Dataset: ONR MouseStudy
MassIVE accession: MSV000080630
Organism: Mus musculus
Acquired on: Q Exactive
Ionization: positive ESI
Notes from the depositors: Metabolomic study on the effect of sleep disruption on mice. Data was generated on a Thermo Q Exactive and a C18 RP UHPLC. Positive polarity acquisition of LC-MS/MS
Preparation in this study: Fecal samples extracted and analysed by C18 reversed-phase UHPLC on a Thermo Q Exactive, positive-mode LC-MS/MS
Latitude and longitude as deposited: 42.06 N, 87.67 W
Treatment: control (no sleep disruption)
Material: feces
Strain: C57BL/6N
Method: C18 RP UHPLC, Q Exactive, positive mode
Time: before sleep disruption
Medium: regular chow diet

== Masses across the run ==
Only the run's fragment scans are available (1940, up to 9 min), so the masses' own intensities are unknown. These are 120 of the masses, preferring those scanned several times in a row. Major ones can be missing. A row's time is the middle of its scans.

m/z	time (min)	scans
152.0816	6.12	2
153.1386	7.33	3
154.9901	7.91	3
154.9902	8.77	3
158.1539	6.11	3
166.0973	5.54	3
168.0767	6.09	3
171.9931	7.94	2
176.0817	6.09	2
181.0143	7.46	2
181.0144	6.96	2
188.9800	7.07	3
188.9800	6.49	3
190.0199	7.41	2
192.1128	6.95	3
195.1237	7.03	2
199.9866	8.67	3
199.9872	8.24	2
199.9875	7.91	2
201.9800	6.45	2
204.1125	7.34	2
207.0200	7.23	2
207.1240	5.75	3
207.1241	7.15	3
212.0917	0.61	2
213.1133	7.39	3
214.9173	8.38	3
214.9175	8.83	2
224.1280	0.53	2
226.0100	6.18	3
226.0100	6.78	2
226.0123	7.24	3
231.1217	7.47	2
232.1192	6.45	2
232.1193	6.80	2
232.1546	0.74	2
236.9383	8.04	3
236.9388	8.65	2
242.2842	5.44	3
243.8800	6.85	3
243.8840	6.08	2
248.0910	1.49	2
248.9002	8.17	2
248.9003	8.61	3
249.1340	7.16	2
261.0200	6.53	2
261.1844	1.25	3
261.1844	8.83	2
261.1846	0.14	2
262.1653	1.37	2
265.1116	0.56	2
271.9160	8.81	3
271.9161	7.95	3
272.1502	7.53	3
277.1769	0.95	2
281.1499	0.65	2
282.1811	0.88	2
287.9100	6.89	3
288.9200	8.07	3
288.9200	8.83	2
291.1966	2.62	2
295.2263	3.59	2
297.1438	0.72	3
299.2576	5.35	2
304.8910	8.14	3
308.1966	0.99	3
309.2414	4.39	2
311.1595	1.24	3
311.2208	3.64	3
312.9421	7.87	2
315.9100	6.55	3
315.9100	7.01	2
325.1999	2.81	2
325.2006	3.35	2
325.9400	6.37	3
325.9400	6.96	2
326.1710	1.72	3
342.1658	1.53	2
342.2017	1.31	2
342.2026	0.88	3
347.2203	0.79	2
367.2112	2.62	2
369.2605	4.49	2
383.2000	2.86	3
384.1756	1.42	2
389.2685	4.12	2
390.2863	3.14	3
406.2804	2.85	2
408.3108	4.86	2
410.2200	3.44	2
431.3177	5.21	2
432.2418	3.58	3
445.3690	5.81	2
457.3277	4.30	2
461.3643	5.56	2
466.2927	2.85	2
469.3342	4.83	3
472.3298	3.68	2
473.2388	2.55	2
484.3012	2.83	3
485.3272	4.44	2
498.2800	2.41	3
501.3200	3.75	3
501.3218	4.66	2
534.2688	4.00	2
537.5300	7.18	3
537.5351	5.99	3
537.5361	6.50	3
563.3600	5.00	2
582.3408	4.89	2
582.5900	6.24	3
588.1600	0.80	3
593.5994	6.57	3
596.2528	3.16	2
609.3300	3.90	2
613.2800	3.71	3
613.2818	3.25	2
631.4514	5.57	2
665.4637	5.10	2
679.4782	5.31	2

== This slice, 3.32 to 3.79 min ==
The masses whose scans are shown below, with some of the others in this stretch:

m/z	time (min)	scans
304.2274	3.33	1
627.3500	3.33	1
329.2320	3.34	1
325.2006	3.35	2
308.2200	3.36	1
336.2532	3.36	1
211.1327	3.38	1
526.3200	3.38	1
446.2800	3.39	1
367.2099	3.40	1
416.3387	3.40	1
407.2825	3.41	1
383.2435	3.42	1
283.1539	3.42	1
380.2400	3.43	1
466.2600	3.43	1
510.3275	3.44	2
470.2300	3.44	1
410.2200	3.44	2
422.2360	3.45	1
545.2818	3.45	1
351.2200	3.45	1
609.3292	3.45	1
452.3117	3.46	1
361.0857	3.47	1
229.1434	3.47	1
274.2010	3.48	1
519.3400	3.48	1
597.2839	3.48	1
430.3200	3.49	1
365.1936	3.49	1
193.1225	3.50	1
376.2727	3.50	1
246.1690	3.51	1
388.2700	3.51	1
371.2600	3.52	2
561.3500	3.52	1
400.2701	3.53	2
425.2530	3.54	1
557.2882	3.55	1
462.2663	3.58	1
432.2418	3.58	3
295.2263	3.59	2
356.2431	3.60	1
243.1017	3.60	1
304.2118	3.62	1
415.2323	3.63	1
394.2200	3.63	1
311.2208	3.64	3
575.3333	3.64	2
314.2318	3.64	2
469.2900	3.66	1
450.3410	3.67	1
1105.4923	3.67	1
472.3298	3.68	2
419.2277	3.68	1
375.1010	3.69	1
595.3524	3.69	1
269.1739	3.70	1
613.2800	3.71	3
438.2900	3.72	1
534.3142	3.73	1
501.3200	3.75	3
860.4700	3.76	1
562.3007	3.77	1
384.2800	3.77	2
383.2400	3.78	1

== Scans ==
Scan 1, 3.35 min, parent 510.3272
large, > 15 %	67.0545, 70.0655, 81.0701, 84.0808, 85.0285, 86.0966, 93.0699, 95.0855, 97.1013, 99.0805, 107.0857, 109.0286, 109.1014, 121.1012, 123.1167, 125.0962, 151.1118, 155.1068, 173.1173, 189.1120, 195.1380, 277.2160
The ion is C24H48NO10+.
Assigned peaks: 67.0545 = C5H7+ | 81.0701 = C6H9+ | 85.0285 = C4H5O2+ | 93.0699 = C7H9+ | 95.0855 = C7H11+ | 97.1013 = C7H13+ | 99.0805 = C6H11O+ | 107.0857 = C8H11+ | 109.0286 = C6H5O2+ | 109.1014 = C8H13+ | 123.1167 = C9H15+ | 125.0962 = C8H13O+ | 151.1118 = C10H15O+ | 155.1068 = C9H15O2+ | 173.1173 = C9H17O3+ | 189.1120 = C9H17O4+ | 195.1380 = C12H19O2+ | 277.2160 = C18H29O2+

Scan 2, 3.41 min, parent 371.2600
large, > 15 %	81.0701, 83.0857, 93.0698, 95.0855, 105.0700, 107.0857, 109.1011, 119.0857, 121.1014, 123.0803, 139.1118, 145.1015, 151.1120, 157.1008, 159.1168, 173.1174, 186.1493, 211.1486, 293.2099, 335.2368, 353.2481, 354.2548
Mass differences fit H2O to 353.2481. Small ions: 159.1168 C12H15+, 157.1008 C12H13+, 145.1015 C11H13+, 119.0857 C9H11+, 109.1011 C8H13+, 107.0857 C8H11+, 105.0700 C8H9+, 95.0855 C7H11+, 93.0698 C7H9+, 83.0857 C6H11+, 81.0701 C6H9+.

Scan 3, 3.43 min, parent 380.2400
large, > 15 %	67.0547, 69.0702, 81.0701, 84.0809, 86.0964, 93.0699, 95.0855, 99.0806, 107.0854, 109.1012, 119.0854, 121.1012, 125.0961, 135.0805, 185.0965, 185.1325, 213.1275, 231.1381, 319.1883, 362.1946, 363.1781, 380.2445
Best ion formula, uncertain: C21H34NO5+. A better scan would help confirm this.
Assigned peaks: 67.0547 = C5H7+ | 69.0702 = C5H9+ | 81.0701 = C6H9+ | 84.0809 = C5H10N+ | 86.0964 = C5H12N+ | 93.0699 = C7H9+ | 95.0855 = C7H11+ | 99.0806 = C6H11O+ | 107.0854 = C8H11+ | 109.1012 = C8H13+ | 119.0854 = C9H11+ | 125.0961 = C8H13O+ | 135.0805 = C9H11O+ | 185.0965 = C13H13O+ | 185.1325 = C14H17+ (loss of C7H17NO5) | 231.1381 = C15H19O2+ (loss of C6H15NO3) | 319.1883 = C19H27O4+ (loss of C2H7NO) | 380.2445 = C21H34NO5+ precursor

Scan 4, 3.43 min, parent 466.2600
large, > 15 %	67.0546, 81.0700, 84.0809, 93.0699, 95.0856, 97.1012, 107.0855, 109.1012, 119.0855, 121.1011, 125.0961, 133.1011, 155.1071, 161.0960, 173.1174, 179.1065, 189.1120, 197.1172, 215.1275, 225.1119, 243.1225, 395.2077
Tentative formulas, best first: C28H36NO5+, score 0.26. Small ions: 119.0855 C9H11+, 109.1012 C8H13+, 107.0855 C8H11+, 97.1012 C7H13+, 95.0856 C7H11+, 93.0699 C7H9+, 84.0809 C5H10N+, 81.0700 C6H9+, 67.0546 C5H7+. Possible markers: 84.0809 (lysine or pipecolate immonium).

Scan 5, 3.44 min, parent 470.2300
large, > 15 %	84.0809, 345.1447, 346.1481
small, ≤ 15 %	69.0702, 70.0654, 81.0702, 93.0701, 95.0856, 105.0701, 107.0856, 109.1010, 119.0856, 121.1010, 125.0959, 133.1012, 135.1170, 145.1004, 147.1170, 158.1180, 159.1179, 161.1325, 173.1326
Small ions: 173.1326 C13H17+, 161.1325 C12H17+, 159.1179 C12H15+, 147.1170 C11H15+, 135.1170 C10H15+, 119.0856 C9H11+, 109.1010 C8H13+, 107.0856 C8H11+, 105.0701 C8H9+, 95.0856 C7H11+, 93.0701 C7H9+, 84.0809 C5H10N+, 81.0702 C6H9+, 70.0654 C4H8N+, 69.0702 C5H9+. Possible markers: 84.0809 (lysine or pipecolate immonium).

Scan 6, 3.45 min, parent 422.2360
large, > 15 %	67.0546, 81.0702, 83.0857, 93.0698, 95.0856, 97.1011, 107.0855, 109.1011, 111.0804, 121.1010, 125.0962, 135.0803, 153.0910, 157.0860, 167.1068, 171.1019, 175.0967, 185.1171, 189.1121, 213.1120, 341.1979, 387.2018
Best ion formula, uncertain: C19H36NO9+. A better scan would help confirm this.
Assigned peaks: 67.0546 = C5H7+ | 81.0702 = C6H9+ | 83.0857 = C6H11+ | 93.0698 = C7H9+ | 95.0856 = C7H11+ | 97.1011 = C7H13+ | 107.0855 = C8H11+ | 109.1011 = C8H13+ | 111.0804 = C7H11O+ | 125.0962 = C8H13O+ | 135.0803 = C9H11O+ | 153.0910 = C9H13O2+ | 157.0860 = C8H13O3+ | 167.1068 = C10H15O2+ | 171.1019 = C9H15O3+ | 175.0967 = C8H15O4+ | 185.1171 = C10H17O3+ | 189.1121 = C9H17O4+ | 213.1120 = C11H17O4+ | 341.1979 = C18H29O6+ | 387.2018 = C19H31O8+ (loss of H2O + NH3)

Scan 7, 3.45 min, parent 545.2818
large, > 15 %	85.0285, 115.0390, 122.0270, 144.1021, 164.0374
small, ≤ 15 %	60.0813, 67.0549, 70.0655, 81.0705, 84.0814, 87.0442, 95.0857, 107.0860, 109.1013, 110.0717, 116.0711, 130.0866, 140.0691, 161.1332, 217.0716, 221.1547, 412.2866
Small ions: 161.1332 C12H17+, 116.0711 C5H10NO2+, 115.0390 C5H7O3+, 109.1013 C8H13+, 107.0860 C8H11+, 95.0857 C7H11+, 87.0442 C4H7O2+, 85.0285 C4H5O2+, 84.0814 C5H10N+, 81.0705 C6H9+, 70.0655 C4H8N+, 67.0549 C5H7+, 60.0813 C3H10N+. Possible markers: 85.0285 (the acylcarnitine marker).

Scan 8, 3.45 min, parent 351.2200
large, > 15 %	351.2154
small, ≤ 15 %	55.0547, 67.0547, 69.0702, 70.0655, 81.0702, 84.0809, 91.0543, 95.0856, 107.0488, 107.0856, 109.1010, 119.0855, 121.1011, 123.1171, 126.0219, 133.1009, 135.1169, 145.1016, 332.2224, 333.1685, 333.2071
Tentative formulas, best first: C20H32ClN2O+, score 0.35; C21H27N4O+, score 0.10. Small ions: 145.1016 C11H13+, 135.1169 C10H15+, 123.1171 C9H15+, 119.0855 C9H11+, 109.1010 C8H13+, 107.0856 C8H11+, 95.0856 C7H11+, 91.0543 C7H7+, 84.0809 C5H10N+, 81.0702 C6H9+, 70.0655 C4H8N+, 69.0702 C5H9+, 67.0547 C5H7+, 55.0547 C4H7+. Possible markers: 91.0543 (benzyl or tropylium), 84.0809 (lysine or pipecolate immonium), 70.0655 (proline immonium).

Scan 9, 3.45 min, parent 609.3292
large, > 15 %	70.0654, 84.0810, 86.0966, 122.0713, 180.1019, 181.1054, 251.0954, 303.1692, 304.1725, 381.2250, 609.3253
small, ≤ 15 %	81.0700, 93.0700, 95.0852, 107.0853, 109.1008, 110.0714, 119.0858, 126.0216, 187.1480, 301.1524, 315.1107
C33H45N4O7+; most likely C33H44N4O7 as [M+H]+. No structure assigned. A better scan would help confirm this.
Assigned peaks: 70.0654 = C4H8N+ | 81.0700 = C6H9+ | 84.0810 = C5H10N+ | 86.0966 = C5H12N+ | 93.0700 = C7H9+ | 95.0852 = C7H11+ | 107.0853 = C8H11+ | 109.1008 = C8H13+ | 110.0714 = C5H8N3+ | 119.0858 = C9H11+ | 122.0713 = C6H8N3+ | 180.1019 = C10H14NO2+ | 187.1480 = C14H19+ | 251.0954 = C16H13NO2+• | 303.1692 = C17H23N2O3+ | 381.2250 = C21H33O6+ | 609.3253 = C33H45N4O7+ precursor
Candidates for C33H44N4O7 [M+H]+, with the chance of each: CCC1=C(C)C(Cc2[nH]c(Cc3[nH]c(CC4NC(=O)C(C)=C4CCO)c(C)c3CCC(=O)O)c(CCC(=O)O)c2C)NC1=O, p=25% | CC=C1C(=O)NC(Cc2[nH]c(Cc3[nH]c(=CC4NC(=O)C(C)C4CC)c(=CO)c3CCC(=O)O)c(CCC(=O)O)c2C)C1C, p=3% | CCC1C(=O)NC(Cc2[nH]c(Cc3[nH]c(C=C4NC(=O)C(C)C4CC)c(C)c3CCC(=O)O)c(CCC(=O)O)c2C)C1=CO, p=3% | none of these, p=69%

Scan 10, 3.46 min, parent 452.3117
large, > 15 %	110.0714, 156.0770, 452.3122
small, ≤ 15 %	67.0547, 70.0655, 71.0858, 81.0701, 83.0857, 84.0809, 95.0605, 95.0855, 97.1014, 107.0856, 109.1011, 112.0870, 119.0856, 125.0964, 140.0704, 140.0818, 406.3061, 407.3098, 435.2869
C24H42N3O5+; most likely C24H41N3O5 as [M+H]+. No structure assigned.
Assigned peaks: 67.0547 = C5H7+ | 70.0655 = C4H8N+ | 71.0858 = C5H11+ | 81.0701 = C6H9+ | 83.0857 = C6H11+ | 84.0809 = C5H10N+ | 95.0605 = C5H7N2+ | 95.0855 = C7H11+ | 97.1014 = C7H13+ | 107.0856 = C8H11+ | 109.1011 = C8H13+ | 110.0714 = C5H8N3+ | 112.0870 = C5H10N3+ | 119.0856 = C9H11+ | 125.0964 = C8H13O+ | 140.0704 = C7H10NO2+ | 140.0818 = C6H10N3O+ | 156.0770 = C6H10N3O2+ | 406.3061 = C23H40N3O3+ (loss of CH2O2) | 435.2869 = C24H39N2O5+ (loss of NH3) | 452.3122 = C24H42N3O5+ precursor
Candidates for C24H41N3O5 [M+H]+, with the chance of each: O=C(O)CCCCCCCCCCCCCCCCC(=O)NC(Cc1cnc[nH]1)C(=O)O (in silico), p=9% | O=C(CCCCCCCC1OC1CCCCCCCCO)NC(Cc1cnc[nH]1)C(=O)O (in silico), p=5% | none of these, p=86%

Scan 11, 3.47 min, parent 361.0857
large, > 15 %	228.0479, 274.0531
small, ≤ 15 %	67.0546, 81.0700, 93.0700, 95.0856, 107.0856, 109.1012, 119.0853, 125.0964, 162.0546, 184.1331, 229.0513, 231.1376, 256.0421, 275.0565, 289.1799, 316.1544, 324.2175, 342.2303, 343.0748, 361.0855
Tentative formulas, best first: C17H17N2O5S+, score 0.58. Top candidate: [M+H]+ of C17H16N2O5S. If C17H17N2O5S+: assigned ions: 274.0531 C14H12NO3S+, 256.0421 C14H10NO2S+, 228.0479 C13H10NOS+, 95.0856 C7H11+.

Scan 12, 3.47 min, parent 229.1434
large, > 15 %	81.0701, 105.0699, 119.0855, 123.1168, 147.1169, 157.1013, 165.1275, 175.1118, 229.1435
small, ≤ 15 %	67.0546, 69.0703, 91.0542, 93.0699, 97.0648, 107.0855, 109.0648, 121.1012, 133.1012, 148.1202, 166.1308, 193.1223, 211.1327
The ion is C12H21O4+.
Assigned peaks: 67.0546 = C5H7+ (loss of C7H14O4) | 69.0703 = C5H9+ (loss of C7H12O4) | 81.0701 = C6H9+ (loss of C6H12O4) | 91.0542 = C7H7+ | 93.0699 = C7H9+ (loss of C5H12O4) | 97.0648 = C6H9O+ (loss of C6H12O3) | 105.0699 = C8H9+ | 107.0855 = C8H11+ (loss of C4H10O4) | 109.0648 = C7H9O+ (loss of C5H12O3) | 119.0855 = C9H11+ | 123.1168 = C9H15+ (loss of C3H6O4) | 147.1169 = C11H15+ | 157.1013 = C12H13+ | 165.1275 = C11H17O+ (loss of CH2O2 + H2O) | 175.1118 = C12H15O+ (loss of 3 H2O) | 193.1223 = C12H17O2+ (loss of 2 H2O) | 211.1327 = C12H19O3+ (loss of H2O) | 229.1435 = C12H21O4+ precursor

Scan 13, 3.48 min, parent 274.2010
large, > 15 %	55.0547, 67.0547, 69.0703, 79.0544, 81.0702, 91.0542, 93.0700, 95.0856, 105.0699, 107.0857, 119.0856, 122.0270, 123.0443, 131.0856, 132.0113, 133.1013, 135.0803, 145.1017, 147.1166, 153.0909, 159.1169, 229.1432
Best ion formula, uncertain: C14H28NO4+.
Assigned peaks: 55.0547 = C4H7+ | 67.0547 = C5H7+ | 69.0703 = C5H9+ | 79.0544 = C6H7+ | 81.0702 = C6H9+ (loss of C8H19NO4) | 91.0542 = C7H7+ | 93.0700 = C7H9+ | 95.0856 = C7H11+ (loss of C7H17NO4) | 105.0699 = C8H9+ | 107.0857 = C8H11+ | 119.0856 = C9H11+ | 123.0443 = C7H7O2+ | 131.0856 = C10H11+ | 135.0803 = C9H11O+ | 145.1017 = C11H13+ | 147.1166 = C11H15+ | 159.1169 = C12H15+ | 229.1432 = C12H21O4+ (loss of C2H7N)

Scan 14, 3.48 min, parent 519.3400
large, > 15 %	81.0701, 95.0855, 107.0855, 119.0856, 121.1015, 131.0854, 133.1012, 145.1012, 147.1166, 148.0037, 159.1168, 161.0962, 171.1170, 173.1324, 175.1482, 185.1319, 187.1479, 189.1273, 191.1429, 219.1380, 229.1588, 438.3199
Small ions: 173.1324 C13H17+, 171.1170 C13H15+, 159.1168 C12H15+, 147.1166 C11H15+, 145.1012 C11H13+, 131.0854 C10H11+, 119.0856 C9H11+, 107.0855 C8H11+, 95.0855 C7H11+, 81.0701 C6H9+.

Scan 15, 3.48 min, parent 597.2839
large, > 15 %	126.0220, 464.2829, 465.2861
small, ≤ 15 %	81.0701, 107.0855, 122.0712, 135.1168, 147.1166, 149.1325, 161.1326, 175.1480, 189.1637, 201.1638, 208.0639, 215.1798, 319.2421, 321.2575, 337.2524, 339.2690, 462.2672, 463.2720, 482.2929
[M+NH4]+ of C26H45NO9S2; probably Taurochenodeoxycholic acid 3-sulfate, CC(CCC(=O)NCCS(=O)(=O)O)C1CCC2C3C(O)CC4CC(OS(=O)(=O)O)CCC4(C)C3CCC12C or a near isomer.
Assigned peaks: 81.0701 = C6H9+ | 107.0855 = C8H11+ | 126.0220 = C2H8NO3S+ | 135.1168 = C10H15+ | 147.1166 = C11H15+ | 149.1325 = C11H17+ | 161.1326 = C12H17+ | 175.1480 = C13H19+ | 189.1637 = C14H21+ | 201.1638 = C15H21+ | 208.0639 = C7H14NO4S+ | 215.1798 = C16H23+ | 339.2690 = C24H35O+
Candidates for C26H45NO9S2 [M+NH4]+, with the chance of each: Taurochenodeoxycholic acid 3-sulfate, CC(CCC(=O)NCCS(=O)(=O)O)C1CCC2C3C(O)CC4CC(OS(=O)(=O)O)CCC4(C)C3CCC12C, p=37% | Taurochenodeoxycholic acid 7-sulfate, CC(CCC(=O)NCCS(=O)(=O)O)C1CCC2C3C(OS(=O)(=O)O)CC4CC(O)CCC4(C)C3CCC12C, p=12% | taurodeoxycholic acid 3-sulfate, CC(CCC(=O)NCCS(=O)(=O)O)C1CCC2C3CCC4CC(OS(=O)(=O)O)CCC4(C)C3CC(O)C12C, p=9% | none of these, p=42%

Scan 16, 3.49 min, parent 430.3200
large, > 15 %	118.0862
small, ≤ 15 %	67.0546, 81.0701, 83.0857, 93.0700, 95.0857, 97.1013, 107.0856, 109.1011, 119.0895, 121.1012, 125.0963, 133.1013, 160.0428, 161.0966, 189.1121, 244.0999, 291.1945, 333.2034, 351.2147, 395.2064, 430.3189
Small ions: 118.0862 C5H12NO2+, 97.1013 C7H13+, 67.0546 C5H7+.

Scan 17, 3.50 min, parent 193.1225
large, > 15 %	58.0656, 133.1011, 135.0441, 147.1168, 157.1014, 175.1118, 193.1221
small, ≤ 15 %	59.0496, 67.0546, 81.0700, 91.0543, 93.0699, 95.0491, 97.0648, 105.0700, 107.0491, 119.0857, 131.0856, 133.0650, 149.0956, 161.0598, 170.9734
The ion is C12H17O2+.
Assigned peaks: 59.0496 = C3H7O+ (loss of C9H10O) | 67.0546 = C5H7+ (loss of C7H10O2) | 81.0700 = C6H9+ (loss of C6H8O2) | 91.0543 = C7H7+ (loss of C5H10O2) | 93.0699 = C7H9+ (loss of C5H8O2) | 95.0491 = C6H7O+ (loss of C6H10O) | 97.0648 = C6H9O+ (loss of C6H8O) | 105.0700 = C8H9+ (loss of C4H8O2) | 107.0491 = C7H7O+ (loss of C5H10O) | 119.0857 = C9H11+ (loss of C3H6O2) | 131.0856 = C10H11+ (loss of C2H6O2) | 133.0650 = C9H9O+ (loss of C3H8O) | 135.0441 = C8H7O2+ (loss of C4H10) | 147.1168 = C11H15+ (loss of CH2O2) | 149.0956 = C10H13O+ (loss of C2H4O) | 157.1014 = C12H13+ (loss of 2 H2O) | 175.1118 = C12H15O+ (loss of H2O) | 193.1221 = C12H17O2+ precursor

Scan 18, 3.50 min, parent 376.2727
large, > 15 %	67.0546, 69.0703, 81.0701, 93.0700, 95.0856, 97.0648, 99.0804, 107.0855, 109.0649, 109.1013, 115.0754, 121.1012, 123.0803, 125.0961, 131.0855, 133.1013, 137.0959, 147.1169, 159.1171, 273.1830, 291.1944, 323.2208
C19H38NO6+; most likely C19H34O6 as [M+NH4]+. No structure assigned.
Assigned peaks: 67.0546 = C5H7+ | 69.0703 = C5H9+ | 81.0701 = C6H9+ | 93.0700 = C7H9+ | 95.0856 = C7H11+ | 97.0648 = C6H9O+ | 99.0804 = C6H11O+ | 107.0855 = C8H11+ | 109.0649 = C7H9O+ | 109.1013 = C8H13+ | 115.0754 = C6H11O2+ | 123.0803 = C8H11O+ | 125.0961 = C8H13O+ | 131.0855 = C10H11+ | 137.0959 = C9H13O+ | 147.1169 = C11H15+ | 159.1171 = C12H15+ | 273.1830 = C18H25O2+ | 291.1944 = C18H27O3+ | 323.2208 = C19H31O4+ (loss of 2 H2O + NH3)

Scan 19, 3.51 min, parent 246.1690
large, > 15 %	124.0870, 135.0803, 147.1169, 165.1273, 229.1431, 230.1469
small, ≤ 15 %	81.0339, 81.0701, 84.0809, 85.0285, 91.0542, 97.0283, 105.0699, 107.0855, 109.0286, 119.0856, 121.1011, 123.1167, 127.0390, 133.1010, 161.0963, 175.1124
A weak lead: FA 12:2;O2, C12H20O4, [M+NH4]+.
Assigned peaks: 81.0339 = C5H5O+ | 81.0701 = C6H9+ (loss of C6H15NO4) | 85.0285 = C4H5O2+ (loss of C8H19NO2) | 91.0542 = C7H7+ | 97.0283 = C5H5O2+ | 105.0699 = C8H9+ | 107.0855 = C8H11+ | 109.0286 = C6H5O2+ | 119.0856 = C9H11+ | 123.1167 = C9H15+ (loss of C3H9NO4) | 127.0390 = C6H7O3+ | 135.0803 = C9H11O+ | 147.1169 = C11H15+ | 161.0963 = C11H13O+ | 165.1273 = C11H17O+ | 175.1124 = C12H15O+ | 229.1431 = C12H21O4+ (loss of NH3)

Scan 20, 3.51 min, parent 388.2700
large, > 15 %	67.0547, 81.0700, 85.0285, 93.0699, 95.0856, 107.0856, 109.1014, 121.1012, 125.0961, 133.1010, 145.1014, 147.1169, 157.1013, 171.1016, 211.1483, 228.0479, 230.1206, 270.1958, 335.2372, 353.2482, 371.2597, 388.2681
C20H38NO6+; most likely C20H34O6 as [M+NH4]+. No structure assigned. A better scan would help confirm this.
Assigned peaks: 67.0547 = C5H7+ | 81.0700 = C6H9+ | 85.0285 = C4H5O2+ | 93.0699 = C7H9+ | 95.0856 = C7H11+ | 107.0856 = C8H11+ | 109.1014 = C8H13+ | 125.0961 = C8H13O+ | 145.1014 = C11H13+ | 147.1169 = C11H15+ | 157.1013 = C12H13+ | 171.1016 = C9H15O3+ | 211.1483 = C16H19+ | 270.1958 = C19H26O+• | 388.2681 = C20H38NO6+ precursor

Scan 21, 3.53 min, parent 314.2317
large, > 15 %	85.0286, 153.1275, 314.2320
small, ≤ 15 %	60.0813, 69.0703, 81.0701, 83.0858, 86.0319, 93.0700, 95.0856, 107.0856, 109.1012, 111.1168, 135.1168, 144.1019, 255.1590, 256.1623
Level 3: CAR 10:1 | C17H31NO4 | [M+H]+.
Assigned peaks: 60.0813 = C3H10N+ | 69.0703 = C5H9+ | 81.0701 = C6H9+ | 85.0286 = C4H5O2+ | 109.1012 = C8H13+ | 135.1168 = C10H15+ (loss of C7H17NO4) | 153.1275 = C10H17O+ (loss of C7H15NO3) | 255.1590 = C14H23O4+ (loss of C3H9N) | 314.2320 = C17H32NO4+ precursor

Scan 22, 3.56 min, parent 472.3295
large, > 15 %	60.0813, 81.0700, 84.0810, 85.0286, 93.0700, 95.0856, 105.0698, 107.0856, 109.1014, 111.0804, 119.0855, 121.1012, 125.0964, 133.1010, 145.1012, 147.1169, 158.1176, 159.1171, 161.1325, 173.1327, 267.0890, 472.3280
C25H46NO7+; most likely C25H45NO7 as [M+H]+. No structure assigned.
Assigned peaks: 60.0813 = C3H10N+ | 81.0700 = C6H9+ | 84.0810 = C5H10N+ | 85.0286 = C4H5O2+ | 93.0700 = C7H9+ | 95.0856 = C7H11+ | 105.0698 = C8H9+ | 107.0856 = C8H11+ | 109.1014 = C8H13+ | 111.0804 = C7H11O+ | 119.0855 = C9H11+ | 125.0964 = C8H13O+ | 145.1012 = C11H13+ | 147.1169 = C11H15+ | 158.1176 = C8H16NO2+ | 159.1171 = C12H15+ | 161.1325 = C12H17+ | 173.1327 = C13H17+ | 472.3280 = C25H46NO7+ precursor

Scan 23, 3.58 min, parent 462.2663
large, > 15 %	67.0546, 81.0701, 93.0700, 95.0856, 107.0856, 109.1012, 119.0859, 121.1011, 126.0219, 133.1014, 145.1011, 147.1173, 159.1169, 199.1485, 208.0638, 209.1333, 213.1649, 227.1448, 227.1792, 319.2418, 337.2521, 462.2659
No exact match. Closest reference: (((7a,12b)-7,12-dihydroxy-24-oxocholan-24-yl)amino)ethanesulfonic acid, CC(CCC(=O)NCCS(=O)(=O)O)C1CCC2C3C(O)CC4CCCCC4(C)C3CC(O)C12C ([M+H-2H2O]+ 464.2829), shifted by -2.0157 (-H2). Ion formula C26H40NO4S+. The scaffold is a hypothesis.
Assigned peaks: 67.0546 = C5H7+ | 81.0701 = C6H9+ | 93.0700 = C7H9+ | 95.0856 = C7H11+ | 107.0856 = C8H11+ | 109.1012 = C8H13+ | 119.0859 = C9H11+ | 126.0219 = C2H8NO3S+ | 145.1011 = C11H13+ | 147.1173 = C11H15+ | 159.1169 = C12H15+ | 199.1485 = C15H19+ | 208.0638 = C7H14NO4S+ | 209.1333 = C16H17+ | 213.1649 = C16H21+ | 227.1792 = C17H23+ | 319.2418 = C24H31+ | 337.2521 = C24H33O+ (loss of C2H7NO3S) | 462.2659 = C26H40NO4S+ precursor

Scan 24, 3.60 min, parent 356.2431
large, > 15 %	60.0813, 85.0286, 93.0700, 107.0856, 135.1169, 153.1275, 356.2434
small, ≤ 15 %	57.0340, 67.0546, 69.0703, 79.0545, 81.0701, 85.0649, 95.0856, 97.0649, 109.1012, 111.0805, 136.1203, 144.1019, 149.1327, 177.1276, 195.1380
Level 3: CAR 12:2;O | C19H33NO5 | [M+H]+.
Assigned peaks: 57.0340 = C3H5O+ | 60.0813 = C3H10N+ | 67.0546 = C5H7+ | 69.0703 = C5H9+ | 79.0545 = C6H7+ | 81.0701 = C6H9+ | 85.0286 = C4H5O2+ | 85.0649 = C5H9O+ | 93.0700 = C7H9+ | 95.0856 = C7H11+ | 97.0649 = C6H9O+ | 107.0856 = C8H11+ | 109.1012 = C8H13+ | 111.0805 = C7H11O+ | 135.1169 = C10H15+ | 144.1019 = C7H14NO2+ | 149.1327 = C11H17+ | 153.1275 = C10H17O+ | 177.1276 = C12H17O+ (loss of C7H17NO4) | 195.1380 = C12H19O2+ (loss of C7H15NO3) | 356.2434 = C19H34NO5+ precursor

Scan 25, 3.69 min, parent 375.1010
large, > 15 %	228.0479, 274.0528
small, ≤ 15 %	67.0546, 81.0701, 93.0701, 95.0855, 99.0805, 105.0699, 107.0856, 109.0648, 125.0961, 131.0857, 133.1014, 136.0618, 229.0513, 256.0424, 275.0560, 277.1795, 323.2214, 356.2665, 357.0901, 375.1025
C18H19N2O5S+; most likely C18H18N2O5S as [M+H]+. No structure assigned.
Assigned peaks: 67.0546 = C5H7+ | 81.0701 = C6H9+ | 93.0701 = C7H9+ | 95.0855 = C7H11+ | 99.0805 = C6H11O+ | 105.0699 = C8H9+ | 107.0856 = C8H11+ | 109.0648 = C7H9O+ | 125.0961 = C8H13O+ | 131.0857 = C10H11+ | 228.0479 = C13H10NOS+ (loss of C5H9NO4) | 256.0424 = C14H10NO2S+ (loss of C4H9NO3) | 274.0528 = C14H12NO3S+ (loss of C4H7NO2) | 357.0901 = C18H17N2O4S+ (loss of H2O) | 375.1025 = C18H19N2O5S+ precursor

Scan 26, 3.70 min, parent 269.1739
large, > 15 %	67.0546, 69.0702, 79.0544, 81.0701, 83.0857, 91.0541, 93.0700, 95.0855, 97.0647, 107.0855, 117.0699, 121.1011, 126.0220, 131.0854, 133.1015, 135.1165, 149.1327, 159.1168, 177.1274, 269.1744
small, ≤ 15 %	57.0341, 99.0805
Level 3: related to the [M+H-H2O]+ ion of Dodecanedioic acid, O=C(O)CCCCCCCCCCC(=O)O, with +C3H4O (+56.0262 Da). That gives C15H25O4+. The link is tentative.
Assigned peaks: 57.0341 = C3H5O+ | 67.0546 = C5H7+ | 69.0702 = C5H9+ | 79.0544 = C6H7+ (loss of C9H18O4) | 81.0701 = C6H9+ (loss of C9H16O4) | 83.0857 = C6H11+ (loss of C9H14O4) | 91.0541 = C7H7+ (loss of C8H18O4) | 93.0700 = C7H9+ (loss of C8H16O4) | 95.0855 = C7H11+ (loss of C8H14O4) | 97.0647 = C6H9O+ (loss of C9H16O3) | 99.0805 = C6H11O+ (loss of C9H14O3) | 107.0855 = C8H11+ (loss of C7H14O4) | 117.0699 = C9H9+ | 131.0854 = C10H11+ | 135.1165 = C10H15+ (loss of C5H10O4) | 149.1327 = C11H17+ (loss of C4H8O4) | 159.1168 = C12H15+ | 177.1274 = C12H17O+ (loss of C3H8O3) | 269.1744 = C15H25O4+ precursor

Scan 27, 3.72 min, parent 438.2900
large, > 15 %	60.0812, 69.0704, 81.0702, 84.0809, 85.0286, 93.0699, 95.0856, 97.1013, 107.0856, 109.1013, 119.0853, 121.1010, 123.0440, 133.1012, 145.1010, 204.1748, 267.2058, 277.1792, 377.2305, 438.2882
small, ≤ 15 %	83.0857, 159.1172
Small ions: 159.1172 C12H15+, 145.1010 C11H13+, 119.0853 C9H11+, 109.1013 C8H13+, 107.0856 C8H11+, 97.1013 C7H13+, 95.0856 C7H11+, 93.0699 C7H9+, 85.0286 C4H5O2+, 84.0809 C5H10N+, 83.0857 C6H11+, 81.0702 C6H9+, 69.0704 C5H9+, 60.0812 C3H10N+. Possible markers: 85.0286 (the acylcarnitine marker), 84.0809 (lysine or pipecolate immonium).

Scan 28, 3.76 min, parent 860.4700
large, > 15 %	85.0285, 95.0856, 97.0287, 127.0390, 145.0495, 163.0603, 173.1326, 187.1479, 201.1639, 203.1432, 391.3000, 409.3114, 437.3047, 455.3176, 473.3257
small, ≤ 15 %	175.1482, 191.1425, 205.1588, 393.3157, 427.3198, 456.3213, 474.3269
C42H70NO17+; most likely C42H66O17 as [M+NH4]+. No structure assigned.
Assigned peaks: 85.0285 = C4H5O2+ | 95.0856 = C7H11+ | 97.0287 = C5H5O2+ | 127.0390 = C6H7O3+ | 145.0495 = C6H9O4+ | 163.0603 = C6H11O5+ | 173.1326 = C13H17+ | 175.1482 = C13H19+ | 187.1479 = C14H19+ | 191.1425 = C13H19O+ | 201.1639 = C15H21+ | 203.1432 = C14H19O+ | 205.1588 = C14H21O+ | 391.3000 = C28H39O+ | 393.3157 = C28H41O+ | 409.3114 = C28H41O2+ | 427.3198 = C28H43O3+ | 437.3047 = C29H41O3+ | 455.3176 = C29H43O4+ | 473.3257 = C29H45O5+

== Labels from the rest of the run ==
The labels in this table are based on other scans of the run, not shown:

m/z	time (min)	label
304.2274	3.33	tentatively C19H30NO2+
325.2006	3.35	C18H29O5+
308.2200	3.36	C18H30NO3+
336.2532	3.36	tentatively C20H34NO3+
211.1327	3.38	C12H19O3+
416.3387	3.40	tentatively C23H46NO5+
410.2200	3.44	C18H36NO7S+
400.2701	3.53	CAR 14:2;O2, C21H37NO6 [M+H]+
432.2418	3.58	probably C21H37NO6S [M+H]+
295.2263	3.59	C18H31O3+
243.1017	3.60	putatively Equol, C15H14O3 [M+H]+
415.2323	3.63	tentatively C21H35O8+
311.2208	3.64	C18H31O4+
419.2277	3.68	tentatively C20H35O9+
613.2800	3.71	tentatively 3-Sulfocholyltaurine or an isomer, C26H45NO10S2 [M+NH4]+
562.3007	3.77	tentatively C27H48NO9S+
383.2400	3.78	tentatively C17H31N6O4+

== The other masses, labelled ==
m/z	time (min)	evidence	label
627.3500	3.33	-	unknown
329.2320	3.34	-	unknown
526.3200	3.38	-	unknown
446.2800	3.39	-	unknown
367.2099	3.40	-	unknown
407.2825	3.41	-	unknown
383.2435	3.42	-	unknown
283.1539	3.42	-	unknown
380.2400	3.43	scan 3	tentatively C21H34NO5+
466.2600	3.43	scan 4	unknown
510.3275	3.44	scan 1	C24H48NO10+
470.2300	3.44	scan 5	unknown
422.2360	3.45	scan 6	tentatively C19H36NO9+
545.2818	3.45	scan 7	unknown
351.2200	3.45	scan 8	unknown
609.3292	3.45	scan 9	probably C33H44N4O7 [M+H]+
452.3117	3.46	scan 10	probably C24H41N3O5 [M+H]+
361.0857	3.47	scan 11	unknown
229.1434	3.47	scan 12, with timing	probably [M+H]+ of the molecule that gives 246.1690 (tentatively FA 12:2;O2)
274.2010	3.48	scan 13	tentatively C14H28NO4+
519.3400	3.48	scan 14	unknown
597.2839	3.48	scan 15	likely Taurochenodeoxycholic acid 3-sulfate or an isomer, C26H45NO9S2 [M+NH4]+
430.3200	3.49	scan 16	unknown
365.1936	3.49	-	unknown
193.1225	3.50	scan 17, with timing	probably [M+H-2H2O]+ of the molecule that gives 246.1690 (tentatively FA 12:2;O2)
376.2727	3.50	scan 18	probably C19H34O6 [M+NH4]+
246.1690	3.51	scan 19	tentatively FA 12:2;O2, C12H20O4 [M+NH4]+
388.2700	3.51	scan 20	probably C20H34O6 [M+NH4]+
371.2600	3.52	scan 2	unknown
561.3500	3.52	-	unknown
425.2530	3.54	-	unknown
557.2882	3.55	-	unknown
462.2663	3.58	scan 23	C26H40NO4S+
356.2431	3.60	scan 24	CAR 12:2;O, C19H33NO5 [M+H]+
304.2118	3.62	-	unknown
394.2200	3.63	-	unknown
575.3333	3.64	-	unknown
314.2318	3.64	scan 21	CAR 10:1, C17H31NO4 [M+H]+
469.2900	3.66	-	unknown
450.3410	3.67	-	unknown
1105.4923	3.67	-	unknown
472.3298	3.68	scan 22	probably C25H45NO7 [M+H]+
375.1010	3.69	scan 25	probably C18H18N2O5S [M+H]+
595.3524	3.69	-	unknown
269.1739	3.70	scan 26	C15H25O4+
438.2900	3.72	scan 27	unknown
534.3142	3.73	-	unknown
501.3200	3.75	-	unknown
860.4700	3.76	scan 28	probably C42H66O17 [M+NH4]+
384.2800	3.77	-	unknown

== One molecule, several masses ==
- At 3.51 min, 3 masses probably come from one molecule, tentatively FA 12:2;O2 (C12H20O4): 246.1690 [M+NH4]+, 229.1434 [M+H]+ and 193.1225 [M+H-2H2O]+.